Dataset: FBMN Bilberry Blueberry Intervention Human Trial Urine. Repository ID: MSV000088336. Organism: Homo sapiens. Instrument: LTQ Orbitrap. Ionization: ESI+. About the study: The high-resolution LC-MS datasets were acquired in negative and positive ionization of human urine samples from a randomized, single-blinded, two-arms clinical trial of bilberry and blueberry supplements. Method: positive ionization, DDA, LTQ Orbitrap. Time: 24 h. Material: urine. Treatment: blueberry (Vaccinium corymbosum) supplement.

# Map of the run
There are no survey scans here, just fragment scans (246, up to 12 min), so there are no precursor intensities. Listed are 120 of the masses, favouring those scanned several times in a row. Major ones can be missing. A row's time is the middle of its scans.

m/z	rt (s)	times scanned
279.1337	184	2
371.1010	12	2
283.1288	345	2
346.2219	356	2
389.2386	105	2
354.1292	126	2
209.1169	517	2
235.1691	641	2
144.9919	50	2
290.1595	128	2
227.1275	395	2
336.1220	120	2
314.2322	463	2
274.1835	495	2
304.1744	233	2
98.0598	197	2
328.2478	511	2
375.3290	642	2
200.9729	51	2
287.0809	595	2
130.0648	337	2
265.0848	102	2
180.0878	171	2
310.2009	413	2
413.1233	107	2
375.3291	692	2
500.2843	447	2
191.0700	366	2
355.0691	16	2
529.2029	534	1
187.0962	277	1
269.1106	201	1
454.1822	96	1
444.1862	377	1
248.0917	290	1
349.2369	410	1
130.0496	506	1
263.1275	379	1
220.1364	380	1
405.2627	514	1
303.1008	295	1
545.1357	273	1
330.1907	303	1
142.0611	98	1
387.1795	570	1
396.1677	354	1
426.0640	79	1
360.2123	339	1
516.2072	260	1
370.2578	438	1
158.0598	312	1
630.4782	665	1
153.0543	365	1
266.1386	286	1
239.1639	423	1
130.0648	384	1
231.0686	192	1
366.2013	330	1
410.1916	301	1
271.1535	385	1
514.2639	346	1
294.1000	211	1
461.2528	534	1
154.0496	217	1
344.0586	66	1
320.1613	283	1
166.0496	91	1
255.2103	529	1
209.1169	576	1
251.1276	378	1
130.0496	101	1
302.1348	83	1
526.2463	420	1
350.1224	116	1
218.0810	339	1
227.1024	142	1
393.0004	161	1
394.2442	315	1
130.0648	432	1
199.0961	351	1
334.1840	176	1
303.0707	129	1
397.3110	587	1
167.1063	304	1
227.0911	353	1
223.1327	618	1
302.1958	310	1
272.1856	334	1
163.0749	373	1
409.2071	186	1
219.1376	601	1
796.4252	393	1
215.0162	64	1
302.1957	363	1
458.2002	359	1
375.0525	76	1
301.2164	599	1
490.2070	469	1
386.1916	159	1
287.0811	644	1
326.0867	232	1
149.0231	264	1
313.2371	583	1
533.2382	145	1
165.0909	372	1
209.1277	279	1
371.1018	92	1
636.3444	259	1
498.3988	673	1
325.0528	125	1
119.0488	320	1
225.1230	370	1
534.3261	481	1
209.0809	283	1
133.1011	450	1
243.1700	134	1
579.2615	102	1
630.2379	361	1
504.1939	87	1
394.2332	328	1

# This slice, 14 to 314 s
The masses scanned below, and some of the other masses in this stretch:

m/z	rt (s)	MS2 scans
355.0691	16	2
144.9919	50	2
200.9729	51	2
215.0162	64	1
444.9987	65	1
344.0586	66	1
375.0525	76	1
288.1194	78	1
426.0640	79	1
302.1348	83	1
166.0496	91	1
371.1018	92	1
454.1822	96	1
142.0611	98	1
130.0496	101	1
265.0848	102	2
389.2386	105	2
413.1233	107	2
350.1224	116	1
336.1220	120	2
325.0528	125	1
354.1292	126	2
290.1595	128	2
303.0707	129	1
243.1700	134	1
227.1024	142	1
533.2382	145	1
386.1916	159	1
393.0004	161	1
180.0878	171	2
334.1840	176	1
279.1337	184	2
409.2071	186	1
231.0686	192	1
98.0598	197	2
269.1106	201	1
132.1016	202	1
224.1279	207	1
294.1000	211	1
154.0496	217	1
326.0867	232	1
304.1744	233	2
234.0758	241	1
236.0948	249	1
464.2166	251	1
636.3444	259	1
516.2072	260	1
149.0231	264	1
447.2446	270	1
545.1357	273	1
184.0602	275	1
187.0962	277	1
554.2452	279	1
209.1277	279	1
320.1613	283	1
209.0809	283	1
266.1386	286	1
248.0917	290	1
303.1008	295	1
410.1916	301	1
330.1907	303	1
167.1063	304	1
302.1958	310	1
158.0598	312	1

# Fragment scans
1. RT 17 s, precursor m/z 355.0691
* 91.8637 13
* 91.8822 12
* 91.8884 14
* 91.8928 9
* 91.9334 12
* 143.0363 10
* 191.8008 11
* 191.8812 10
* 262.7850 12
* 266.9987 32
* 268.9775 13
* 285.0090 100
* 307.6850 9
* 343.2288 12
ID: Likely inorganic or metal-containing ion.

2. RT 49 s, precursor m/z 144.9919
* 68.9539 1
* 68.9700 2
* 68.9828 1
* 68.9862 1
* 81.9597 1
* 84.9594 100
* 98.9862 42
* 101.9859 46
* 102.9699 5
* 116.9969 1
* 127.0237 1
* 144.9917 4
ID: Likely inorganic or metal-containing ion.

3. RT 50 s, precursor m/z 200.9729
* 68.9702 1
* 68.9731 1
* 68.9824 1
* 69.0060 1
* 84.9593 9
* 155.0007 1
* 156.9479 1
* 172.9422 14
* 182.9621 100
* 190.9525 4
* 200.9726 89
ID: Likely inorganic or metal-containing ion.

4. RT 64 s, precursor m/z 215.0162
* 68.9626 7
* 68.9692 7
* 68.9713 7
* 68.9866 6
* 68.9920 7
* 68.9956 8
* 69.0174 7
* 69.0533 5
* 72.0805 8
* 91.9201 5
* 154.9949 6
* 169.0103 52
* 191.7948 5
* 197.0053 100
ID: Ion C6H8NaO7+, likely [M+Na]+ of C6H8O7; structure open.
Peaks:
m/z 154.9949 C4H4NaO5+
m/z 169.0103 C5H6NaO5+
m/z 197.0053 C6H6NaO6+

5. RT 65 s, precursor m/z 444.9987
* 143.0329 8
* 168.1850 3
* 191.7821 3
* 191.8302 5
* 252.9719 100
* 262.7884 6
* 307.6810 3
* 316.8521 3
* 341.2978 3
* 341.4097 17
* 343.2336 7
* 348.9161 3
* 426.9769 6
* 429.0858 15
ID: Likely inorganic or metal-containing ion.

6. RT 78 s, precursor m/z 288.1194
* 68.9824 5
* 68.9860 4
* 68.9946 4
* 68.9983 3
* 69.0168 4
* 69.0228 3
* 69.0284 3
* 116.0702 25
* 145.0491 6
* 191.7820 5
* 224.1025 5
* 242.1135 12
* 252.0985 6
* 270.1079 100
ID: Neutral losses: H2O to 270.1079, CH2O2 to 242.1135. Tentative formulas, best first: C11H18N3O6+, score 0.17.

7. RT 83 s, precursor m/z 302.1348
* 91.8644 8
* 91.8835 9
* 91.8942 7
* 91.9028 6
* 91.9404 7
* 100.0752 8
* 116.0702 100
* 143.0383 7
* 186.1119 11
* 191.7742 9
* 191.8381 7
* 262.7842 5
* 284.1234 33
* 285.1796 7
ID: Tentative composition C12H20N3O6+.
Peaks:
m/z 100.0752 C5H10NO+
m/z 116.0702 C5H10NO2+
m/z 186.1119 C9H16NO3+
m/z 284.1234 C12H18N3O5+

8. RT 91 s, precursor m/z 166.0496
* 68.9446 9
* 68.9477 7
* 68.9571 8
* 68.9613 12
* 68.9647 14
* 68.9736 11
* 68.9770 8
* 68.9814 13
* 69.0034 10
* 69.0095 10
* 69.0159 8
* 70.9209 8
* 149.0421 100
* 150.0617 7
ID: Tentative composition C8H8NO3+. Some main peaks are unassigned, so the spectrum may be mixed.

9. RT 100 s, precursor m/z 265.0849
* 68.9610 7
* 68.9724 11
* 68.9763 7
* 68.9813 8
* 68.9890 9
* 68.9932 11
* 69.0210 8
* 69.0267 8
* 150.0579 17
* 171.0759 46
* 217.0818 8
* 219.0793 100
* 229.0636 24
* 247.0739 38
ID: [M+H]+ of C9H16N2O5S; a weak lead is Methionyl-Aspartate, CSCCC(N)C(=O)NC(CC(=O)O)C(=O)O or something close to it.
Peaks:
m/z 150.0579 C5H12NO2S+
m/z 171.0759 C7H11N2O3+
m/z 217.0818 C8H13N2O5+
m/z 219.0793 C8H15N2O3S+
m/z 229.0636 C9H13N2O3S+
m/z 247.0739 C9H15N2O4S+

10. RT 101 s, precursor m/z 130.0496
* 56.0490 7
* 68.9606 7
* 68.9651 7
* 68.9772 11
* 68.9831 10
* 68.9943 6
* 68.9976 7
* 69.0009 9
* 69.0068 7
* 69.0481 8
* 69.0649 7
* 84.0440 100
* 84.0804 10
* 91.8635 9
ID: Composition C5H8NO3+; not identified further. Class: Carboxylic acids and derivatives.
Ranked candidates for C5H7NO3 [M+H]+:
Pyroglutamic acid, O=C1CCC(C(=O)O)N1 24%
something else 76%
Peaks:
m/z 56.0490 C3H6N+
m/z 68.9976 C3HO2+
m/z 84.0440 C4H6NO+

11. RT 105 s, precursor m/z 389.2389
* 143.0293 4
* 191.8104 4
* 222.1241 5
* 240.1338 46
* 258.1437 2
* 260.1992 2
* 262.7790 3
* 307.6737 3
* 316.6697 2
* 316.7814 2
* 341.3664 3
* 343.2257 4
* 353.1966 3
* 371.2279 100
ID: Tentative composition C17H33N4O6+.
Ranked candidates for C17H32N4O6 [M+H]+:
Glu-Lys-Leu, CC(C)CC(NC(=O)C(CCCCN)NC(=O)C(N)CCC(=O)O)C(=O)O 10%
Glu-Lys-Ile, CCC(C)C(NC(=O)C(CCCCN)NC(=O)C(N)CCC(=O)O)C(=O)O 6%
something else 84%
Peaks:
m/z 240.1338 C11H18N3O3+
m/z 371.2279 C17H31N4O5+

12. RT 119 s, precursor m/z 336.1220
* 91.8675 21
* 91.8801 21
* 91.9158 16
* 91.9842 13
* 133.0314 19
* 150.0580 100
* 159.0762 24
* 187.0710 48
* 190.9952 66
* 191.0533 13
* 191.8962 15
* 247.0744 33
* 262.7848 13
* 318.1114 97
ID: Ion C12H22N3O6S+, likely [M+H]+ of C12H21N3O6S; structure open.
Ranked candidates for C12H21N3O6S [M+H]+:
Ala-Asp-Met, CSCCC(NC(=O)C(CC(=O)O)NC(=O)C(C)N)C(=O)O 14%
Gly-Glu-Met, CSCCC(NC(=O)C(CCC(=O)O)NC(=O)CN)C(=O)O 9%
Asp-Ala-Met, CSCCC(NC(=O)C(C)NC(=O)C(N)CC(=O)O)C(=O)O 5%
something else 72%
Peaks:
m/z 133.0314 C5H9O2S+
m/z 150.0580 C5H12NO2S+
m/z 159.0762 C6H11N2O3+
m/z 187.0710 C7H11N2O4+
m/z 247.0744 C9H15N2O4S+
m/z 318.1114 C12H20N3O5S+

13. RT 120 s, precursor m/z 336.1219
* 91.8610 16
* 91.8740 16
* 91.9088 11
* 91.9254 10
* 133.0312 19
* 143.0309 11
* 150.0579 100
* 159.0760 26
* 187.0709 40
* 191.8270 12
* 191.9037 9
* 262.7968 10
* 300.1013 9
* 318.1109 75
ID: Ion C12H22N3O6S+, likely [M+H]+ of C12H21N3O6S; structure open.
Ranked candidates for C12H21N3O6S [M+H]+:
Ala-Asp-Met, CSCCC(NC(=O)C(CC(=O)O)NC(=O)C(C)N)C(=O)O 16%
Gly-Glu-Met, CSCCC(NC(=O)C(CCC(=O)O)NC(=O)CN)C(=O)O 12%
Asp-Ala-Met, CSCCC(NC(=O)C(C)NC(=O)C(N)CC(=O)O)C(=O)O 5%
Glu-Gly-Met, CSCCC(NC(=O)CNC(=O)C(N)CCC(=O)O)C(=O)O 3%
something else 64%
Peaks:
m/z 133.0312 C5H9O2S+
m/z 150.0579 C5H12NO2S+
m/z 159.0760 C6H11N2O3+
m/z 187.0709 C7H11N2O4+
m/z 300.1013 C12H18N3O4S+
m/z 318.1109 C12H20N3O5S+

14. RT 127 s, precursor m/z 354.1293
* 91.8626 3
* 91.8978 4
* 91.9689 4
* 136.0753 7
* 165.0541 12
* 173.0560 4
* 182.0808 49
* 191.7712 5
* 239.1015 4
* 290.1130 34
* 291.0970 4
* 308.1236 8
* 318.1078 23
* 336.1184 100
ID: [M+H]+ of C15H19N3O7; a weak lead is Asp-Gly-Tyr, NC(CC(=O)O)C(=O)NCC(=O)NC(Cc1ccc(O)cc1)C(=O)O or something close to it.
Peaks:
m/z 136.0753 C8H10NO+
m/z 165.0541 C9H9O3+
m/z 182.0808 C9H12NO3+
m/z 239.1015 C11H15N2O4+
m/z 290.1130 C14H16N3O4+
m/z 308.1236 C14H18N3O5+
m/z 318.1078 C15H16N3O5+
m/z 336.1184 C15H18N3O6+

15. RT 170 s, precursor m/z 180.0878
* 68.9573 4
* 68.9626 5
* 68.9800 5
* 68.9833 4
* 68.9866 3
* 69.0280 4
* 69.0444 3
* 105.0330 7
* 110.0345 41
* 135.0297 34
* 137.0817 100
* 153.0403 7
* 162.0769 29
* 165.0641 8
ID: Tentatively CN(C)c1nc2nc[nH]c2c(=O)[nH]1 (C7H9N5O, [M+H]+).
Ranked candidates for C7H9N5O [M+H]+:
CN(C)c1nc2nc[nH]c2c(=O)[nH]1 60%
6-(dimethylamino)-3,7-dihydropurin-2-one, CN(C)c1nc(=O)[nH]c2nc[nH]c12 4%
something else 36%
Peaks:
m/z 110.0345 C4H4N3O+
m/z 135.0297 C5H3N4O+
m/z 137.0817 C6H9N4+
m/z 162.0769 C7H8N5+

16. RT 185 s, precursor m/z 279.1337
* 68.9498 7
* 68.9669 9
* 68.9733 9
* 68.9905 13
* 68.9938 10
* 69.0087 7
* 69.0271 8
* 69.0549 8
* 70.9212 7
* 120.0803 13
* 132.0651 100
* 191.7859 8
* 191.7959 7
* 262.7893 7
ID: Ion C14H19N2O4+, likely [M+H]+ of C14H18N2O4; structure open.
Ranked candidates for C14H18N2O4 [M+H]+:
NC(Cc1ccccc1)C(=O)N1CC(O)CC1C(=O)O 16%
something else 84%
Peaks:
m/z 69.0087 C2HN2O+
m/z 120.0803 C8H10N+
m/z 132.0651 C5H10NO3+

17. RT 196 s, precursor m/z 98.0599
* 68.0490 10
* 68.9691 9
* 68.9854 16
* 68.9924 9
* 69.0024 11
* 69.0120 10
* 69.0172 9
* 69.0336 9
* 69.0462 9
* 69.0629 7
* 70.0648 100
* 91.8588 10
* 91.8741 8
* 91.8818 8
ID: Composition C5H8NO+; not identified further.
Ranked candidates for C5H9NO2 [M+H-H2O]+:
Proline, O=C(O)C1CCCN1 22%
something else 78%
Peaks:
m/z 68.0490 C4H6N+
m/z 69.0336 C4H5O+
m/z 70.0648 C4H8N+

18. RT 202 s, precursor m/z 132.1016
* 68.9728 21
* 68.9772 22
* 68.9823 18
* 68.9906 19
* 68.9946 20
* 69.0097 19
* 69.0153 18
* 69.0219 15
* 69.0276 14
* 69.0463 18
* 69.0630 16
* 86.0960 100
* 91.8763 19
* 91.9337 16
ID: Composition C6H14NO2+; not identified further. Some main peaks are unassigned, so the spectrum may be mixed.

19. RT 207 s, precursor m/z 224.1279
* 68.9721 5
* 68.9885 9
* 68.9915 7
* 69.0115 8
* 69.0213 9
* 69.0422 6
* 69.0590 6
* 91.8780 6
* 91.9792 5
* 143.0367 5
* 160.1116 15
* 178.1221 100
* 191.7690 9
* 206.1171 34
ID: Composition C12H18NO3+; not identified further.
Peaks:
m/z 160.1116 C11H14N+
m/z 178.1221 C11H16NO+
m/z 206.1171 C12H16NO2+

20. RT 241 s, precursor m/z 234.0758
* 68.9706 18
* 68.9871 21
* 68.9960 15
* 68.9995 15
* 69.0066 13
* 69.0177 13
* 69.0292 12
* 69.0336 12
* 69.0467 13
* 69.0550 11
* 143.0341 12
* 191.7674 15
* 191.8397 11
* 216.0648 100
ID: Ion C12H12NO4+, likely [M+H]+ of C12H11NO4; structure open.

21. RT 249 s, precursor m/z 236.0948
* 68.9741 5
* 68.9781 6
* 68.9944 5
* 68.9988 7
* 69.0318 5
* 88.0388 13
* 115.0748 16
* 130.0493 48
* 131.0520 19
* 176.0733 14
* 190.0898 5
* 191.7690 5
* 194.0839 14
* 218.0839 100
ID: Ion C9H18NO4S+, likely [M+H]+ of C9H17NO4S; structure open.
Ranked candidates for C9H17NO4S [M+H]+:
N-acetyl-S-(3-hydroxypropyl-1-methyl)-cysteine, CC(=O)NC(CSCCCCO)C(=O)O 6%
2-acetamido-3-(4-hydroxybutan-2-ylsulfanyl)propanoic acid, CC(=O)NC(CSC(C)CCO)C(=O)O 4%
S-(d-carboxybutyl)-homocysteine, NC(CCSCCCCC(=O)O)C(=O)O 3%
something else 87%
Peaks:
m/z 88.0388 C3H6NO2+
m/z 115.0748 C6H11O2+
m/z 130.0493 C5H8NO3+
m/z 176.0733 C7H14NO2S+
m/z 190.0898 C8H16NO2S+
m/z 194.0839 C7H16NO3S+
m/z 218.0839 C9H16NO3S+

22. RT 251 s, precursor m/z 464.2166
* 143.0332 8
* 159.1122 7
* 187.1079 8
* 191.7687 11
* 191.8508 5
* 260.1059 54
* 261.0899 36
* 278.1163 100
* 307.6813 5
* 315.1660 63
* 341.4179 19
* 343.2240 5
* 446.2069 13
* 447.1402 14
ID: Ion C18H34N5O7S+, likely [M+H]+ of C18H33N5O7S; structure open.
Peaks:
m/z 143.0332 C6H7O4+
m/z 159.1122 C7H15N2O2+
m/z 187.1079 C8H15N2O3+
m/z 260.1059 C10H18N3O3S+
m/z 261.0899 C10H17N2O4S+
m/z 278.1163 C10H20N3O4S+
m/z 315.1660 C13H23N4O5+
m/z 446.2069 C18H32N5O6S+

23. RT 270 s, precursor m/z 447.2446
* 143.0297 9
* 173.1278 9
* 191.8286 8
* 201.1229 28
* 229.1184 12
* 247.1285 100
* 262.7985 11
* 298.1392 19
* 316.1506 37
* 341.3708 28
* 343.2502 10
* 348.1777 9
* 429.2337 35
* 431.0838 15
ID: Ion C19H35N4O8+, likely [M+H]+ of C19H34N4O8; structure open.
Peaks:
m/z 173.1278 C8H17N2O2+
m/z 201.1229 C9H17N2O3+
m/z 229.1184 C10H17N2O4+
m/z 247.1285 C10H19N2O5+
m/z 298.1392 C13H20N3O5+
m/z 429.2337 C19H33N4O7+

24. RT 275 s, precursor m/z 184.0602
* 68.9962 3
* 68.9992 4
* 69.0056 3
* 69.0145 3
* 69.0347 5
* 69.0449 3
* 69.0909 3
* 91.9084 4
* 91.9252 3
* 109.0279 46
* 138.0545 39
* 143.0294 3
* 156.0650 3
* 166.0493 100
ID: Ion C8H10NO4+, likely [M+H]+ of C8H9NO4; structure open.
Peaks:
m/z 109.0279 C6H5O2+
m/z 138.0545 C7H8NO2+
m/z 166.0493 C8H8NO3+

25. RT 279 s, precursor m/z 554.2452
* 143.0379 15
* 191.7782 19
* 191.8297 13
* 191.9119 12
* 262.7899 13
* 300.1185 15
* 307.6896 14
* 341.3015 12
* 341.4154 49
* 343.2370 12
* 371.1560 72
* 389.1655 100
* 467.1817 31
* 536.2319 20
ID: Tentative composition C24H36N5O10+.
Peaks:
m/z 300.1185 C12H18N3O6+
m/z 343.2370 C21H31N2O2+
m/z 371.1560 C15H23N4O7+
m/z 389.1655 C15H25N4O8+
m/z 536.2319 C24H34N5O9+

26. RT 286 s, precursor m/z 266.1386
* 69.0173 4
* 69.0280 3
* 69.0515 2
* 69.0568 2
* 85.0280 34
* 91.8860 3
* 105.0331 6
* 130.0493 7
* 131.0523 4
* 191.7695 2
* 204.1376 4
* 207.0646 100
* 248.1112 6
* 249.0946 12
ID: Composition C14H20NO4+; not identified further.
Peaks:
m/z 85.0280 C4H5O2+
m/z 105.0331 C7H5O+
m/z 130.0493 C5H8NO3+
m/z 204.1376 C13H18NO+
m/z 207.0646 C11H11O4+

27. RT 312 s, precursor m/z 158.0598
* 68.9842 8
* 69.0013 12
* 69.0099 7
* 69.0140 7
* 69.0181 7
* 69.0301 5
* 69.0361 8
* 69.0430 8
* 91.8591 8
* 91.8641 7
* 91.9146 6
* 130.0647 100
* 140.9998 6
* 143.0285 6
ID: Composition C10H8NO+; not identified further.
Ranked candidates for C10H9NO2 [M+H-H2O]+:
Indole-3-acetic acid, O=C(O)Cc1c[nH]c2ccccc12 26%
something else 74%
Peaks:
m/z 130.0647 C9H8N+

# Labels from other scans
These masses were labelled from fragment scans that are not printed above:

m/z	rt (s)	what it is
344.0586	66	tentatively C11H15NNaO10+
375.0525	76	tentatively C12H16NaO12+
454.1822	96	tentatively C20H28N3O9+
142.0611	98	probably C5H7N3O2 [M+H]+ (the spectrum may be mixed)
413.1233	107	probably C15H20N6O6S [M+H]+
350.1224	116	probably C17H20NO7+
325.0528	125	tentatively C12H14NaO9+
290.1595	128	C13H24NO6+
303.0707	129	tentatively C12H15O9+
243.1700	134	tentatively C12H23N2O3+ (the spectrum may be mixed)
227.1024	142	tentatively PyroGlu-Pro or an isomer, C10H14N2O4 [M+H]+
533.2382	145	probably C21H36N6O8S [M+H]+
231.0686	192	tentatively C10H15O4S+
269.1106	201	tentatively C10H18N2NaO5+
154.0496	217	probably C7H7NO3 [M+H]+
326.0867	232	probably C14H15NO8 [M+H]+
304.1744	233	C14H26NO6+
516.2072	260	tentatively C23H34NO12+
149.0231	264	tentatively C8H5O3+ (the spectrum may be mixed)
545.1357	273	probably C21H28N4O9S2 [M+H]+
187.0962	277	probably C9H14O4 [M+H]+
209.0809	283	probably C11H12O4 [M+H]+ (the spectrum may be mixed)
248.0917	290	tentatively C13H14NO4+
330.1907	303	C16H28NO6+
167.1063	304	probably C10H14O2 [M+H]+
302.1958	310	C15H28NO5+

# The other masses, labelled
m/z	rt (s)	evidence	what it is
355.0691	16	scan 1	probably an inorganic or metal-containing ion
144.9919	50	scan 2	probably an inorganic or metal-containing ion
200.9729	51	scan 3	probably an inorganic or metal-containing ion
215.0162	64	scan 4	probably C6H8O7 [M+Na]+
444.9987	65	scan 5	probably an inorganic or metal-containing ion
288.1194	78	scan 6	not assigned
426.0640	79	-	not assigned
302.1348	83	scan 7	tentatively C12H20N3O6+
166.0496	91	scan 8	tentatively C8H8NO3+ (the spectrum may be mixed)
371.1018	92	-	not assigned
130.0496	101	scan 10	C5H8NO3+
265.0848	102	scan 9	tentatively Methionyl-Aspartate or an isomer, C9H16N2O5S [M+H]+
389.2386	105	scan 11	tentatively C17H33N4O6+
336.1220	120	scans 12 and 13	probably C12H21N3O6S [M+H]+
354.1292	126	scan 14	tentatively Asp-Gly-Tyr or an isomer, C15H19N3O7 [M+H]+
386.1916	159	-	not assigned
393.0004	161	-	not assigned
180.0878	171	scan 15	tentatively CN(C)c1nc2nc[nH]c2c(=O)[nH]1, C7H9N5O [M+H]+
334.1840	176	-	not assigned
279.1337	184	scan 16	probably C14H18N2O4 [M+H]+
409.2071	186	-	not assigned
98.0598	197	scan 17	C5H8NO+
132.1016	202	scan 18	probably C6H14NO2+ (the spectrum may be mixed)
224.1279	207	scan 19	C12H18NO3+
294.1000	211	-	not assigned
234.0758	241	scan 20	probably C12H11NO4 [M+H]+
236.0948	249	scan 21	probably C9H17NO4S [M+H]+
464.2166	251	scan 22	probably C18H33N5O7S [M+H]+
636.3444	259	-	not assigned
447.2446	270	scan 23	probably C19H34N4O8 [M+H]+
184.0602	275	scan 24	probably C8H9NO4 [M+H]+
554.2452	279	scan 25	tentatively C24H36N5O10+
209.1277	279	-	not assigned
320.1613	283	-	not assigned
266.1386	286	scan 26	C14H20NO4+
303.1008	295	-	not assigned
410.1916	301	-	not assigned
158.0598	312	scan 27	C10H8NO+